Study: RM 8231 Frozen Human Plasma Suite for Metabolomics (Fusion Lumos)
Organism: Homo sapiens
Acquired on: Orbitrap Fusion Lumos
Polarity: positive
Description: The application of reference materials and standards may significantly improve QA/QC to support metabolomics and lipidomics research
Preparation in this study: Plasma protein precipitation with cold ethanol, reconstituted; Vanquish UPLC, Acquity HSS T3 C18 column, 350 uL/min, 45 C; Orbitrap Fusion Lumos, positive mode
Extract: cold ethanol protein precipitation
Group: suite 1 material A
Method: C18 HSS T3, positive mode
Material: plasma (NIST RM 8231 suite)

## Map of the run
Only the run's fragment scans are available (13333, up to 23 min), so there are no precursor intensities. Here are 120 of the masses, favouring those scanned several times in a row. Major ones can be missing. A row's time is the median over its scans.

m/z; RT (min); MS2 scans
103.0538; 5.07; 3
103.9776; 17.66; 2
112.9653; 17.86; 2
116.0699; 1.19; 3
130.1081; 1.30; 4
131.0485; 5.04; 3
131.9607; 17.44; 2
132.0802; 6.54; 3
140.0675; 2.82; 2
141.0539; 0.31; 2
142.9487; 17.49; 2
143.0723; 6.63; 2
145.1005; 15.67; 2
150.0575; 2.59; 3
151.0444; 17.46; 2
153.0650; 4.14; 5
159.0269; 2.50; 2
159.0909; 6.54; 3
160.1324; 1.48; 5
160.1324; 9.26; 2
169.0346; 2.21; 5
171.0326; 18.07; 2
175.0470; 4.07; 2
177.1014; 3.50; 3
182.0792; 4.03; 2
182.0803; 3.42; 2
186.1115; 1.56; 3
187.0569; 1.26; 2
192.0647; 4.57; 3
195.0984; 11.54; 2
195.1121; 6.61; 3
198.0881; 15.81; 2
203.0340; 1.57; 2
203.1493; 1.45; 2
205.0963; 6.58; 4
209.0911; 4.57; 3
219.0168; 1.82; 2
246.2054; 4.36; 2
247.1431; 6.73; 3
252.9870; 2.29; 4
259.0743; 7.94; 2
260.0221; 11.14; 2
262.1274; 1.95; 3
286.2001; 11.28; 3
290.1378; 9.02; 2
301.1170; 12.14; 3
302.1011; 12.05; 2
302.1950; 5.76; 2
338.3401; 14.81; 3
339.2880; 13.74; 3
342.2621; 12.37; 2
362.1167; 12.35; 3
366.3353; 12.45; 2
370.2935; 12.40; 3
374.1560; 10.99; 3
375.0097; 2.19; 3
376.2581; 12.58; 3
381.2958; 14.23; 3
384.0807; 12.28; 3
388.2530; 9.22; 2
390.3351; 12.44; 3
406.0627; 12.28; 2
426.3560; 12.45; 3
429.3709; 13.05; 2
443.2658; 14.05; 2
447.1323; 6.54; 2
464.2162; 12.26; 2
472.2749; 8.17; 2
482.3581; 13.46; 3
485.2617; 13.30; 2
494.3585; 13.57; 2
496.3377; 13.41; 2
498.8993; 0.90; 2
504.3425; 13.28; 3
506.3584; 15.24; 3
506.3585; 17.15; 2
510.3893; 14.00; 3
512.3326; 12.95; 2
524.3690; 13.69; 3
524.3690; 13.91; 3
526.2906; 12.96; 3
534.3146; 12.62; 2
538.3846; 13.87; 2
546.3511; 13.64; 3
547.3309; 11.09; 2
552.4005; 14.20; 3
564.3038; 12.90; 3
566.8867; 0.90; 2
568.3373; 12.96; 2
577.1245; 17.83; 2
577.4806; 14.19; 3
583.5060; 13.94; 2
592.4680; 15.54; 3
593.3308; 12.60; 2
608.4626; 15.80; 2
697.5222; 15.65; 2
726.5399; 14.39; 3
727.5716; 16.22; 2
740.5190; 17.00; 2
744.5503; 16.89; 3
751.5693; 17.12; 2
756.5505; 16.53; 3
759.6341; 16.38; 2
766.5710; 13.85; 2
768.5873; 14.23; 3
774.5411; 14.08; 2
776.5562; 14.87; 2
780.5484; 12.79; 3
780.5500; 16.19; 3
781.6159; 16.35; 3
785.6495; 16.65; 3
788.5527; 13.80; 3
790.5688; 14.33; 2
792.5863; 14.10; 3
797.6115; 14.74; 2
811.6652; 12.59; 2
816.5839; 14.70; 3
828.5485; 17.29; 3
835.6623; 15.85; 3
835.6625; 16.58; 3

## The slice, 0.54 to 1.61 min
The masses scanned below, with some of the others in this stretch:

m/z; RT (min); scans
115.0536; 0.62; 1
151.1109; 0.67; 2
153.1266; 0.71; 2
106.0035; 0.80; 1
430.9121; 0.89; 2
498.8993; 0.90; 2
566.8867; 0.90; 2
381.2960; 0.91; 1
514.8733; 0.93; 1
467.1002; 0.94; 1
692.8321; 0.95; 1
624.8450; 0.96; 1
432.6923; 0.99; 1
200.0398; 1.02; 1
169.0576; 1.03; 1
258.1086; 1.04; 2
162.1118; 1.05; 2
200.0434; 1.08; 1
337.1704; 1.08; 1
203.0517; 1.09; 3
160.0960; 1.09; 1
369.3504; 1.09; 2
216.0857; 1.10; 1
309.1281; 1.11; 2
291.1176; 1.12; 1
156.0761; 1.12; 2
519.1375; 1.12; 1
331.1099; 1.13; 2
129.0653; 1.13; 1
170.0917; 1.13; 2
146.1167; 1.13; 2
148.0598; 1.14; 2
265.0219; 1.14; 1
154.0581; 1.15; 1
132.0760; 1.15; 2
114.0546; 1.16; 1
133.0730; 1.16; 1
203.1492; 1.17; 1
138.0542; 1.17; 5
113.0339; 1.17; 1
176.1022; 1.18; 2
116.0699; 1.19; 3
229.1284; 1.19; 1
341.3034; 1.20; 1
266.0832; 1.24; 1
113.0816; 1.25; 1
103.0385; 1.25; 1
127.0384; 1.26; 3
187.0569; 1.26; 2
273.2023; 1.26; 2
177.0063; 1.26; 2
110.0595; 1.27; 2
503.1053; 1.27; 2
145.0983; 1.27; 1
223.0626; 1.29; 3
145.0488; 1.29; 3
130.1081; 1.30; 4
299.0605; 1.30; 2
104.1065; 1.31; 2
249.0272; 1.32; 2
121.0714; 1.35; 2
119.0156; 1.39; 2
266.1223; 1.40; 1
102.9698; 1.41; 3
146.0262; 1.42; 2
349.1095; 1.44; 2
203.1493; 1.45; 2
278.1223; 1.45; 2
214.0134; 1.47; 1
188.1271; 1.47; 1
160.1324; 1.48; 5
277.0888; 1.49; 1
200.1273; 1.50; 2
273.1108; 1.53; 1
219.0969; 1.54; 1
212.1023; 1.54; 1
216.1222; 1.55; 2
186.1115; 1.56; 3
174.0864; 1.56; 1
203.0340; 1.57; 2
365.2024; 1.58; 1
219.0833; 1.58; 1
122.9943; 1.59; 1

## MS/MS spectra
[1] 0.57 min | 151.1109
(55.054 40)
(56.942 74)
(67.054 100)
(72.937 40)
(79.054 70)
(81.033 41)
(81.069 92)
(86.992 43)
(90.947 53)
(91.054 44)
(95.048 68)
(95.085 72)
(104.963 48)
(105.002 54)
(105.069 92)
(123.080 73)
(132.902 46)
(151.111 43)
Ion formula C10H15O+; adduct and structure open.
Annotated peaks:
  55.054 C4H7+ (loss of C6H8O)
  67.054 C5H7+ (loss of C5H8O)
  79.054 C6H7+ (loss of C4H8O)
  81.033 C5H5O+ (loss of C5H10)
  81.069 C6H9+ (loss of C4H6O)
  91.054 C7H7+ (loss of C3H8O)
  95.048 C6H7O+ (loss of C4H8)
  95.085 C7H11+ (loss of C3H4O)
  105.069 C8H9+ (loss of C2H6O)
  123.080 C8H11O+ (loss of C2H4)
  151.111 C10H15O+ precursor

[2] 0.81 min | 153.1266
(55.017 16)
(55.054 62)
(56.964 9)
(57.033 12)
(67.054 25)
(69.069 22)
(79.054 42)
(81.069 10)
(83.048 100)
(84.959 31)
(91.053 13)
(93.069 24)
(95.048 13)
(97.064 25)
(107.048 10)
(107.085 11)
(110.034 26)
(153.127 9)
C10H17O+; most likely C10H16O as [M+H]+. No structure assigned.
Structure candidates for C10H16O [M+H]+, most likely first:
  2,4-Decadienal, CCCCCC=CC=CC=O (26%)
  dec-1-en-4-yn-3-ol, C=CC(O)C#CCCCCC (11%)
  none of these (63%)
Annotated peaks:
  55.017 C3H3O+ (loss of C7H14)
  55.054 C4H7+ (loss of C6H10O)
  57.033 C3H5O+ (loss of C7H12)
  67.054 C5H7+ (loss of C5H10O)
  69.069 C5H9+ (loss of C5H8O)
  79.054 C6H7+ (loss of C4H10O)
  81.069 C6H9+ (loss of C4H8O)
  83.048 C5H7O+ (loss of C5H10)
  91.053 C7H7+
  93.069 C7H9+ (loss of C3H8O)
  95.048 C6H7O+ (loss of C4H10)
  97.064 C6H9O+ (loss of C4H8)
  107.085 C8H11+ (loss of C2H6O)
  153.127 C10H17O+ precursor

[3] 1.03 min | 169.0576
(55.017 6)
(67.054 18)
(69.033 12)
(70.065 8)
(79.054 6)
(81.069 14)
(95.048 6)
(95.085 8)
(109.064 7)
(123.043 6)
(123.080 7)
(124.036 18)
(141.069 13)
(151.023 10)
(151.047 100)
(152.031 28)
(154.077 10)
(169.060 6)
C5H10N2NaO3+; most likely C5H10N2O3 as [M+Na]+. No structure assigned.
Structure candidates for C5H10N2O3 [M+Na]+, most likely first:
  Glutamine, NC(=O)CCC(N)C(=O)O (44%)
  Isoglutamine, NC(=O)C(N)CCC(=O)O (7%)
  6-hydroxypiperazine-2-carboxylic acid, O=C(O)C1CNCC(O)N1 (4%)
  none of these (45%)
Annotated peaks:
  55.017 C3H3O+
  67.054 C5H7+
  69.033 C4H5O+
  70.065 C4H8N+ (loss of CH2NNaO3)
  124.036 C4H7NNaO2+ (loss of CH3NO)
  151.047 C5H8N2NaO2+ (loss of H2O)
  152.031 C5H7NNaO3+ (loss of NH3)

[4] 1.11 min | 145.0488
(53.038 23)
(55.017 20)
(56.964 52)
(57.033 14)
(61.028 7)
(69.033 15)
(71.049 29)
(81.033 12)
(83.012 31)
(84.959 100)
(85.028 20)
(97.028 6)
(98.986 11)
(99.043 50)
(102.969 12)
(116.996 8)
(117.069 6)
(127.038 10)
Ion formula C6H9O4+; adduct and structure open.
Annotated peaks:
  53.038 C4H5+ (loss of C2H4O4)
  55.017 C3H3O+ (loss of C3H6O3)
  57.033 C3H5O+ (loss of C3H4O3)
  61.028 C2H5O2+ (loss of C4H4O2)
  69.033 C4H5O+ (loss of C2H4O3)
  71.049 C4H7O+ (loss of C2H2O3)
  81.033 C5H5O+ (loss of CH2O2 + H2O)
  83.012 C4H3O2+ (loss of C2H6O2)
  85.028 C4H5O2+ (loss of C2H4O2)
  97.028 C5H5O2+ (loss of CH4O2)
  99.043 C5H7O2+ (loss of CH2O2)
  127.038 C6H7O3+ (loss of H2O)

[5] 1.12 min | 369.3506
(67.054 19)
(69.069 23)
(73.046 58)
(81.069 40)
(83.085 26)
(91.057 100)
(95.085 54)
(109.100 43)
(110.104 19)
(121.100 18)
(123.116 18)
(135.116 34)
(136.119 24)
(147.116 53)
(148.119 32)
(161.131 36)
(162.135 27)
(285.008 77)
Ion formula C27H45+; adduct and structure open. This scan alone may not settle the call.
Structure candidates, most likely first:
  Cholestan-3-One, CC(C)CCCC(C)C1CCC2C3CCC4CC(=O)CCC4(C)C3CCC12C as [M+H-H2O]+ (16%)
  5-beta-cholestan-3-beta,6-beta-diol, CC(C)CCCC(C)C1CCC2C3CC(O)C4CC(O)CCC4(C)C3CCC12C as [M+H-2H2O]+ (6%)
  5beta-cholestane-3alpha,7alpha-diol, CC(C)CCCC(C)C1CCC2C3C(O)CC4CC(O)CCC4(C)C3CCC12C as [M+H-2H2O]+ (6%)
  5alpha-Hydroxycholesterol, CC(C)CCCC(C)C1CCC2C3CCC4(O)CC(O)CCC4(C)C3CCC12C as [M+H-2H2O]+ (5%)
  CC(C)CCCC(C)C1CCC2C3CCC4CC(O)CC(O)C4(C)C3CCC12C as [M+H-2H2O]+ (5%)
  none of these (62%)
Annotated peaks:
  67.054 C5H7+
  69.069 C5H9+
  81.069 C6H9+
  83.085 C6H11+
  95.085 C7H11+
  109.100 C8H13+
  121.100 C9H13+
  123.116 C9H15+
  135.116 C10H15+
  147.116 C11H15+
  161.131 C12H17+

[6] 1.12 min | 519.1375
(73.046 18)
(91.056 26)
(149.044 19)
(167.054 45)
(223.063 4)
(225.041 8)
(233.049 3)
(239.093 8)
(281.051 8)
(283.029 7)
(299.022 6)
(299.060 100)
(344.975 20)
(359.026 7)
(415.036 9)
Likely siloxane background ion.

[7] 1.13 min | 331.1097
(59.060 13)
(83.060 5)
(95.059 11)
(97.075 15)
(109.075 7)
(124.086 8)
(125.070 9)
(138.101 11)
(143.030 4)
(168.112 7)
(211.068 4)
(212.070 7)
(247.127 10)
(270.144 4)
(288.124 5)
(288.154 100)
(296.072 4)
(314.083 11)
C11H20N2NaO8+; most likely C11H20N2O8 as [M+Na]+. No structure assigned. Much of the strong signal is not assigned to this ion.

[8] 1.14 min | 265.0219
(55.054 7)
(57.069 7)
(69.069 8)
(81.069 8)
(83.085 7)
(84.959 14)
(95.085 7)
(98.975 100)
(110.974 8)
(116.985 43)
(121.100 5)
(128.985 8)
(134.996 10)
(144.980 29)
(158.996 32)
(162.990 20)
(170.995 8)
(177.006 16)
Likely calcium adduct ion: CaC7H13O8+. This scan alone may not settle the call.

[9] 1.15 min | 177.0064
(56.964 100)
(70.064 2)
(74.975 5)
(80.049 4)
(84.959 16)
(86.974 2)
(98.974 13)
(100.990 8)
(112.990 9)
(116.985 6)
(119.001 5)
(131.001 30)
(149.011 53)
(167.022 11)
Likely calcium adduct ion: CaC4H9O5+.

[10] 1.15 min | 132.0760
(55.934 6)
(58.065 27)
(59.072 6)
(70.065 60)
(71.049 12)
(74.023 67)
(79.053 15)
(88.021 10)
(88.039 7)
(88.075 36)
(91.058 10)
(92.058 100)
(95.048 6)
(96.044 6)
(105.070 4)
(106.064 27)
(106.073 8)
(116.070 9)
Ion formula C4H10N3O2+; adduct and structure open. This scan alone may not settle the call.

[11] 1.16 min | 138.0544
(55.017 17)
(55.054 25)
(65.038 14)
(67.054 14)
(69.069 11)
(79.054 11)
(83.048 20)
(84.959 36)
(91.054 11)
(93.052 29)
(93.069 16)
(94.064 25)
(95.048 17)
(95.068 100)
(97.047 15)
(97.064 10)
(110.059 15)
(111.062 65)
Ion formula C7H8NO2+; adduct and structure open. Much of the strong signal is not assigned to this ion.

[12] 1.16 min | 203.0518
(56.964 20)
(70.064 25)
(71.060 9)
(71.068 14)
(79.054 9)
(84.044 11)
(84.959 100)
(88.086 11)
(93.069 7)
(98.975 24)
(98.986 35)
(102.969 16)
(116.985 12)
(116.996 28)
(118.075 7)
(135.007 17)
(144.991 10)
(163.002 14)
Likely calcium adduct ion: CaC6H15N2OS+.

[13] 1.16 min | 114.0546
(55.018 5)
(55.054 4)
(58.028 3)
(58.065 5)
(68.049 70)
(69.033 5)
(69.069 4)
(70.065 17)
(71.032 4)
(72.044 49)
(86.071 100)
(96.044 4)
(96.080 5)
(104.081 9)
C5H8NO2+; most likely C5H7NO2 as [M+H]+. No structure assigned.
Annotated peaks:
  55.018 C3H3O+ (loss of C2H5NO)
  58.065 C3H8N+ (loss of C2O2)
  68.049 C4H6N+ (loss of CH2O2)
  69.033 C4H5O+ (loss of CH3NO)
  70.065 C4H8N+ (loss of CO2)
  72.044 C3H6NO+ (loss of C2H2O)

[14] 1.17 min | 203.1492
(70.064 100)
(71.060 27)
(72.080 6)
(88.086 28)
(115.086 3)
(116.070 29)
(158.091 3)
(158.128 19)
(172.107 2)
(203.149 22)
[M+H]+ of C8H18N4O2; best candidate, uncertain: Symmetric dimethylarginine, CN=C(NC)NCCCC(N)C(=O)O.
Structure candidates for C8H18N4O2 [M+H]+, most likely first:
  Symmetric dimethylarginine, CN=C(NC)NCCCC(N)C(=O)O (52%)
  N,N-dimethylarginine, [H]N=C(NCCCC(N)C(=O)O)N(C)C (12%)
  none of these (36%)
Annotated peaks:
  70.064 C4H8N+
  71.060 C3H7N2+
  72.080 C4H10N+
  88.086 C3H10N3+
  116.070 C5H10NO2+ (loss of C3H9N3)
  158.128 C7H16N3O+ (loss of CH3NO)
  203.149 C8H19N4O2+ precursor

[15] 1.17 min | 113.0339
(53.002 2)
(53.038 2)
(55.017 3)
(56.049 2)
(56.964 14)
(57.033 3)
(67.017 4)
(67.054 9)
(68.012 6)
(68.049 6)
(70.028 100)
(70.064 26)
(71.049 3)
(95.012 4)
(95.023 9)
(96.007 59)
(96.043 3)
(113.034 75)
[M+H]+ of C4H4N2O2; best candidate, uncertain: Uracil, O=c1cc[nH]c(=O)[nH]1.
Structure candidates for C4H4N2O2 [M+H]+, most likely first:
  Uracil, O=c1cc[nH]c(=O)[nH]1 (60%)
  none of these (40%)
Annotated peaks:
  68.012 C3H2NO+ (loss of CH3NO)
  70.028 C3H4NO+ (loss of HNCO)
  95.023 C4H3N2O+ (loss of H2O)
  96.007 C4H2NO2+ (loss of NH3)
  113.034 C4H5N2O2+ precursor

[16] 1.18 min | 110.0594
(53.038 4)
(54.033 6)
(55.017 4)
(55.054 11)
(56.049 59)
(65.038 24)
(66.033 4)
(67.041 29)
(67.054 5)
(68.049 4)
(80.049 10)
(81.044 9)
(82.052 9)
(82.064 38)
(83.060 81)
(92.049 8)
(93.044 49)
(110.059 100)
C6H8NO+; most likely C6H7NO as [M+H]+. No structure assigned.
Annotated peaks:
  53.038 C4H5+ (loss of C2H3NO)
  54.033 C3H4N+ (loss of C3H4O)
  55.017 C3H3O+ (loss of C3H5N)
  55.054 C4H7+ (loss of C2HNO)
  56.049 C3H6N+ (loss of C3H2O)
  65.038 C5H5+ (loss of CH3NO)
  66.033 C4H4N+ (loss of C2H4O)
  67.054 C5H7+ (loss of HNCO)
  68.049 C4H6N+ (loss of C2H2O)
  80.049 C5H6N+ (loss of CH2O)
  82.064 C5H8N+ (loss of CO)
  92.049 C6H6N+ (loss of H2O)
  110.059 C6H8NO+ precursor

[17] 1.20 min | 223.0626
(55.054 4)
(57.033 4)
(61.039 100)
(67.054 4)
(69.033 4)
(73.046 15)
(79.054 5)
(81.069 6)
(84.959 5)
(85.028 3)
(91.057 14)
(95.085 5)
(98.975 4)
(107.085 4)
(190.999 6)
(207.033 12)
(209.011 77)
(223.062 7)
Small ions: 95.085 C7H11+, 81.069 C6H9+, 79.054 C6H7+.

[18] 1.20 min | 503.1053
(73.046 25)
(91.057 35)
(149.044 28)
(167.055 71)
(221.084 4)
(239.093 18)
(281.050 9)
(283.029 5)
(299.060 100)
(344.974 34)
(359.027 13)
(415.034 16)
Likely siloxane background ion.

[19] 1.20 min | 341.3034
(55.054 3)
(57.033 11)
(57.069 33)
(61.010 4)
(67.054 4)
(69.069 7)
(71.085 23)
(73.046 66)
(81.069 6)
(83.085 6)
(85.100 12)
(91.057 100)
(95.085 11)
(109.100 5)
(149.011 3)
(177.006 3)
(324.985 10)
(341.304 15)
Ion formula C21H41O3+; adduct and structure open. This scan alone may not settle the call. Much of the strong signal is not assigned to this ion.

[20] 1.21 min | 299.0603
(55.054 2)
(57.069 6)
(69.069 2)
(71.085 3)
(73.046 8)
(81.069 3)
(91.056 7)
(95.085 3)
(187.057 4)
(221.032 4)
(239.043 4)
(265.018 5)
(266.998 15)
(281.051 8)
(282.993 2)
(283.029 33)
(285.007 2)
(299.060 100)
Small ions: 95.085 C7H11+, 81.069 C6H9+, 71.085 C5H11+, 69.069 C5H9+, 57.069 C4H9+.

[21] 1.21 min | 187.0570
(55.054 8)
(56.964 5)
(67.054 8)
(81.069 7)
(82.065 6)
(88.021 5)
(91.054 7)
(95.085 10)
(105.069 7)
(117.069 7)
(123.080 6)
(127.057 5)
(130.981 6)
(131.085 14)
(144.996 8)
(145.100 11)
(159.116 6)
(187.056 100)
Ion formula probably C6H12NaO5+. This spectrum alone may not be enough to confirm it.

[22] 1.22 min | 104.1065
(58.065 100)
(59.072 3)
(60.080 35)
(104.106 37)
Tentatively Choline, C[N+](C)(C)CCO or a related isomer (C5H14NO, [M]+). Class: Organonitrogen compounds.
Structure candidates for C5H14NO [M]+, most likely first:
  Choline, C[N+](C)(C)CCO (46%)
  none of these (54%)
Annotated peaks:
  58.065 C3H8N+ (loss of C2H6O)
  60.080 C3H10N+ (loss of C2H4O)
  104.106 C5H14NO+ precursor

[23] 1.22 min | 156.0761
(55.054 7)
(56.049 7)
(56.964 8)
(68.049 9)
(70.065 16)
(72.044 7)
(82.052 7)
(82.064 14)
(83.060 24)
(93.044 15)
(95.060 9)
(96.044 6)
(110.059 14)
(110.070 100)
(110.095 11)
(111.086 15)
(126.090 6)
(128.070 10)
[M+H]+ of C6H9N3O2; best candidate, uncertain: histidine, NC(Cc1c[nH]cn1)C(=O)O.
Structure candidates for C6H9N3O2 [M+H]+, most likely first:
  histidine, NC(Cc1c[nH]cn1)C(=O)O (54%)
  none of these (46%)
Annotated peaks:
  55.054 C4H7+
  56.049 C3H6N+
  68.049 C4H6N+ (loss of C2H4N2O2)
  70.065 C4H8N+ (loss of C2H2N2O2)
  72.044 C3H6NO+ (loss of C3H4N2O)
  82.064 C5H8N+ (loss of CH2N2O2)
  83.060 C4H7N2+ (loss of C2H3NO2)
  93.044 C5H5N2+ (loss of CH5NO2)
  95.060 C5H7N2+ (loss of CH3NO2)
  96.044 C5H6NO+ (loss of CH4N2O)
  110.070 C5H8N3+ (loss of CH2O2)

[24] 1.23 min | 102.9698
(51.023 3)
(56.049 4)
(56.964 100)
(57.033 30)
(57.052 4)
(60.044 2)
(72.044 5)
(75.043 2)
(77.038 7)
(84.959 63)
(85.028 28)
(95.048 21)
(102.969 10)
Likely calcium adduct ion: CaCH3O3+.

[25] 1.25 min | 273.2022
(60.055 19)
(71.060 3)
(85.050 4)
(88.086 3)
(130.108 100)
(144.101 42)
No annotation.

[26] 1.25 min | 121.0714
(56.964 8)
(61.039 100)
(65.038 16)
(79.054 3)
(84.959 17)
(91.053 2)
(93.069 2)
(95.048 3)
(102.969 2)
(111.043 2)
Ion formula C2H9N4O2+; adduct and structure open. This scan alone may not settle the call.

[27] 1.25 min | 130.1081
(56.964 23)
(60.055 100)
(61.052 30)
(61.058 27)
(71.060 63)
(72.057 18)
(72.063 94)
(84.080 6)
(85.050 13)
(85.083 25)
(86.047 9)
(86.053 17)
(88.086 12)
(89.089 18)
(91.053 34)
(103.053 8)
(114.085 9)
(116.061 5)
C4H12N5+; most likely C4H11N5 as [M+H]+. No structure assigned. Much of the strong signal is not assigned to this ion.

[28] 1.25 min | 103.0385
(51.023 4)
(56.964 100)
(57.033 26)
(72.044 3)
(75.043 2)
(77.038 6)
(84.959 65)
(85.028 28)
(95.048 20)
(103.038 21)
Ion formula probably C4H7O3+. This spectrum alone may not be enough to confirm it. Much of the strong signal is not assigned to this ion.

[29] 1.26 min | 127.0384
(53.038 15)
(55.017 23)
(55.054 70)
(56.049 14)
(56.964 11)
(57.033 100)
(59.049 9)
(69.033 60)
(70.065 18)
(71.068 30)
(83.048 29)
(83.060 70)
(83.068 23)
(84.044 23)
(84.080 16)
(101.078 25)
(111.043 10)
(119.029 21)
Losses from the precursor: CO2 to 83.048, C2H2O3 to 53.038. Small ions: 111.043 C6H7O2+, 83.048 C5H7O+, 69.033 C4H5O+, 57.033 C3H5O+, 55.054 C4H7+, 55.017 C3H3O+, 53.038 C4H5+.

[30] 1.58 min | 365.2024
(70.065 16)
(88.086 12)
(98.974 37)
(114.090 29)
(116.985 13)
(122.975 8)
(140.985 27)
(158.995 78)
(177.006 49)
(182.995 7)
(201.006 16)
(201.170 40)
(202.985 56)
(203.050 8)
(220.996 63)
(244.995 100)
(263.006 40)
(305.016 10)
Small ions: 114.090 C6H12NO+, 88.086 C3H10N3+, 70.065 C4H8N+.

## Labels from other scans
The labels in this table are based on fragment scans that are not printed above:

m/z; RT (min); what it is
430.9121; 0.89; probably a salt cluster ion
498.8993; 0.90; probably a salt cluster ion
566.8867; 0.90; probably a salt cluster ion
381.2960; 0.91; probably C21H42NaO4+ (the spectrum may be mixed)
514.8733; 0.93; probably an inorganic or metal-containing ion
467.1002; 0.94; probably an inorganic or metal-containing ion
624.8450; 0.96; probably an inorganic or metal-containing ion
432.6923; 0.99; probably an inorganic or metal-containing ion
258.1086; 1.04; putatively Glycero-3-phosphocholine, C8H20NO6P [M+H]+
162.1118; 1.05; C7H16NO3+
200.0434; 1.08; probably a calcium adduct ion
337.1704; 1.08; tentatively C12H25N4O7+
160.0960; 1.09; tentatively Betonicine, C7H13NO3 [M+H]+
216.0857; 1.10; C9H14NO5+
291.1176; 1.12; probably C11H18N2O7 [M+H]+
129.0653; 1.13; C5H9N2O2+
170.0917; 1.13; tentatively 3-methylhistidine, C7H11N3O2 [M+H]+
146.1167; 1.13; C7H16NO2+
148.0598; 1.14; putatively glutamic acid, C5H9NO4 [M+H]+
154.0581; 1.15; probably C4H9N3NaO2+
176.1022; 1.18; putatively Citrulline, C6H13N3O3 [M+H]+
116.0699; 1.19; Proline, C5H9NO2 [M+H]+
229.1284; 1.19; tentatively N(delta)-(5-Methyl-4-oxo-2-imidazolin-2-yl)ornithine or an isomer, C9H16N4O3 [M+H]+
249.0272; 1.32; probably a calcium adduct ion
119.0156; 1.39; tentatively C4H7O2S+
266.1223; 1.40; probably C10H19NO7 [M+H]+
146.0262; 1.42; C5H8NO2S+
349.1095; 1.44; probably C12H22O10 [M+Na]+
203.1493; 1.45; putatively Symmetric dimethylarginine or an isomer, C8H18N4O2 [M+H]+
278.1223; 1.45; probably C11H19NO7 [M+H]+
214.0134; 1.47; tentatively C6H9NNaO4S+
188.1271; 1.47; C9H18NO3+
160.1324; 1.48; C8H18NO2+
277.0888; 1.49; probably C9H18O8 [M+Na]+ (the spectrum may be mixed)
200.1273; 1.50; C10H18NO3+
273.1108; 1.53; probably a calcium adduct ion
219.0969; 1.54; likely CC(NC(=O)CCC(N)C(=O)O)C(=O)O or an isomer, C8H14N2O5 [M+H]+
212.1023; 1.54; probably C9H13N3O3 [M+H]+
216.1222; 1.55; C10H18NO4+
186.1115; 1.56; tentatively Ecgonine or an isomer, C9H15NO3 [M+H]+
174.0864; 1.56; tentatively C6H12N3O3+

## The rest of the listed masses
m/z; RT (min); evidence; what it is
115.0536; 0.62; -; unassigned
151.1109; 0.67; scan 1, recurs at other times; C10H15O+ (perhaps background, or a peak's tail)
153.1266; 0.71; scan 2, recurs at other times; probably C10H16O [M+H]+ (perhaps background, or a peak's tail)
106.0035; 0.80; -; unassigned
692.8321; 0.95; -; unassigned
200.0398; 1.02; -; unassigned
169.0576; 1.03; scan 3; probably C5H10N2O3 [M+Na]+
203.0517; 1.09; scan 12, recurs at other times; probably a calcium adduct ion (perhaps background, or a peak's tail)
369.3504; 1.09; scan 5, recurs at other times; probably C27H45+ (perhaps background, or a peak's tail)
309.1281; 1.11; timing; probably [M+H]+ of the molecule that gives 331.1099 (C11H20N2O8)
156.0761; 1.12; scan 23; tentatively histidine, C6H9N3O2 [M+H]+
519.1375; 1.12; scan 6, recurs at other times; probably a siloxane background ion (perhaps background, or a peak's tail)
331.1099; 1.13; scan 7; probably C11H20N2O8 [M+Na]+ (the spectrum may be mixed)
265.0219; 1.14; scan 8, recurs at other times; probably a calcium adduct ion (perhaps background, or a peak's tail)
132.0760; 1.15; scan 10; probably C4H10N3O2+
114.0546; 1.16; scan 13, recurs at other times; probably C5H7NO2 [M+H]+ (perhaps background, or a peak's tail)
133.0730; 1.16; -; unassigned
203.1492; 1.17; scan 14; tentatively Symmetric dimethylarginine, C8H18N4O2 [M+H]+
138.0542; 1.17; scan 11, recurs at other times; probably C7H8NO2+ (the spectrum may be mixed) (perhaps background, or a peak's tail)
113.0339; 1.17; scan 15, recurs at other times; tentatively Uracil, C4H4N2O2 [M+H]+ (perhaps background, or a peak's tail)
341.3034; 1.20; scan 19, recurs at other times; probably C21H41O3+ (the spectrum may be mixed) (perhaps background, or a peak's tail)
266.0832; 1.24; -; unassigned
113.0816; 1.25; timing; probably [M+H-NH3]+ of the molecule that gives 130.1081 (C4H11N5)
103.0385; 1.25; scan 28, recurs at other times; tentatively C4H7O3+ (the spectrum may be mixed) (perhaps background, or a peak's tail)
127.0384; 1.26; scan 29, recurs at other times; unassigned (perhaps background, or a peak's tail)
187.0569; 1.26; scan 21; tentatively C6H12NaO5+
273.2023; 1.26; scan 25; unassigned
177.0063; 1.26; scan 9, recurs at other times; probably a calcium adduct ion (perhaps background, or a peak's tail)
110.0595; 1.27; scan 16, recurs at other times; probably C6H7NO [M+H]+ (perhaps background, or a peak's tail)
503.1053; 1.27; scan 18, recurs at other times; probably a siloxane background ion (perhaps background, or a peak's tail)
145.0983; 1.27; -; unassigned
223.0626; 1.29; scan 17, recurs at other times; unassigned (perhaps background, or a peak's tail)
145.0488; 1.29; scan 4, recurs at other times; C6H9O4+ (perhaps background, or a peak's tail)
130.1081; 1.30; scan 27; probably C4H11N5 [M+H]+ (the spectrum may be mixed)
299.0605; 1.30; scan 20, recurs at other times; unassigned (perhaps background, or a peak's tail)
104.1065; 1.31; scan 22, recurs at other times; tentatively Choline or an isomer, C5H14NO [M]+ (perhaps background, or a peak's tail)
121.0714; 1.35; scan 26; probably C2H9N4O2+
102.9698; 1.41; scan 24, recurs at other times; probably a calcium adduct ion (perhaps background, or a peak's tail)
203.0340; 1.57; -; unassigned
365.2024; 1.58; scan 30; unassigned
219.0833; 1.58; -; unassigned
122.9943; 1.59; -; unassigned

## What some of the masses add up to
- At 1.13 min, 2 masses probably come from one molecule, C11H20N2O8: 331.1099 [M+Na]+ and 309.1281 [M+H]+.
- At 1.30 min, 2 masses probably come from one molecule, C4H11N5: 130.1081 [M+H]+ and 113.0816 [M+H-NH3]+.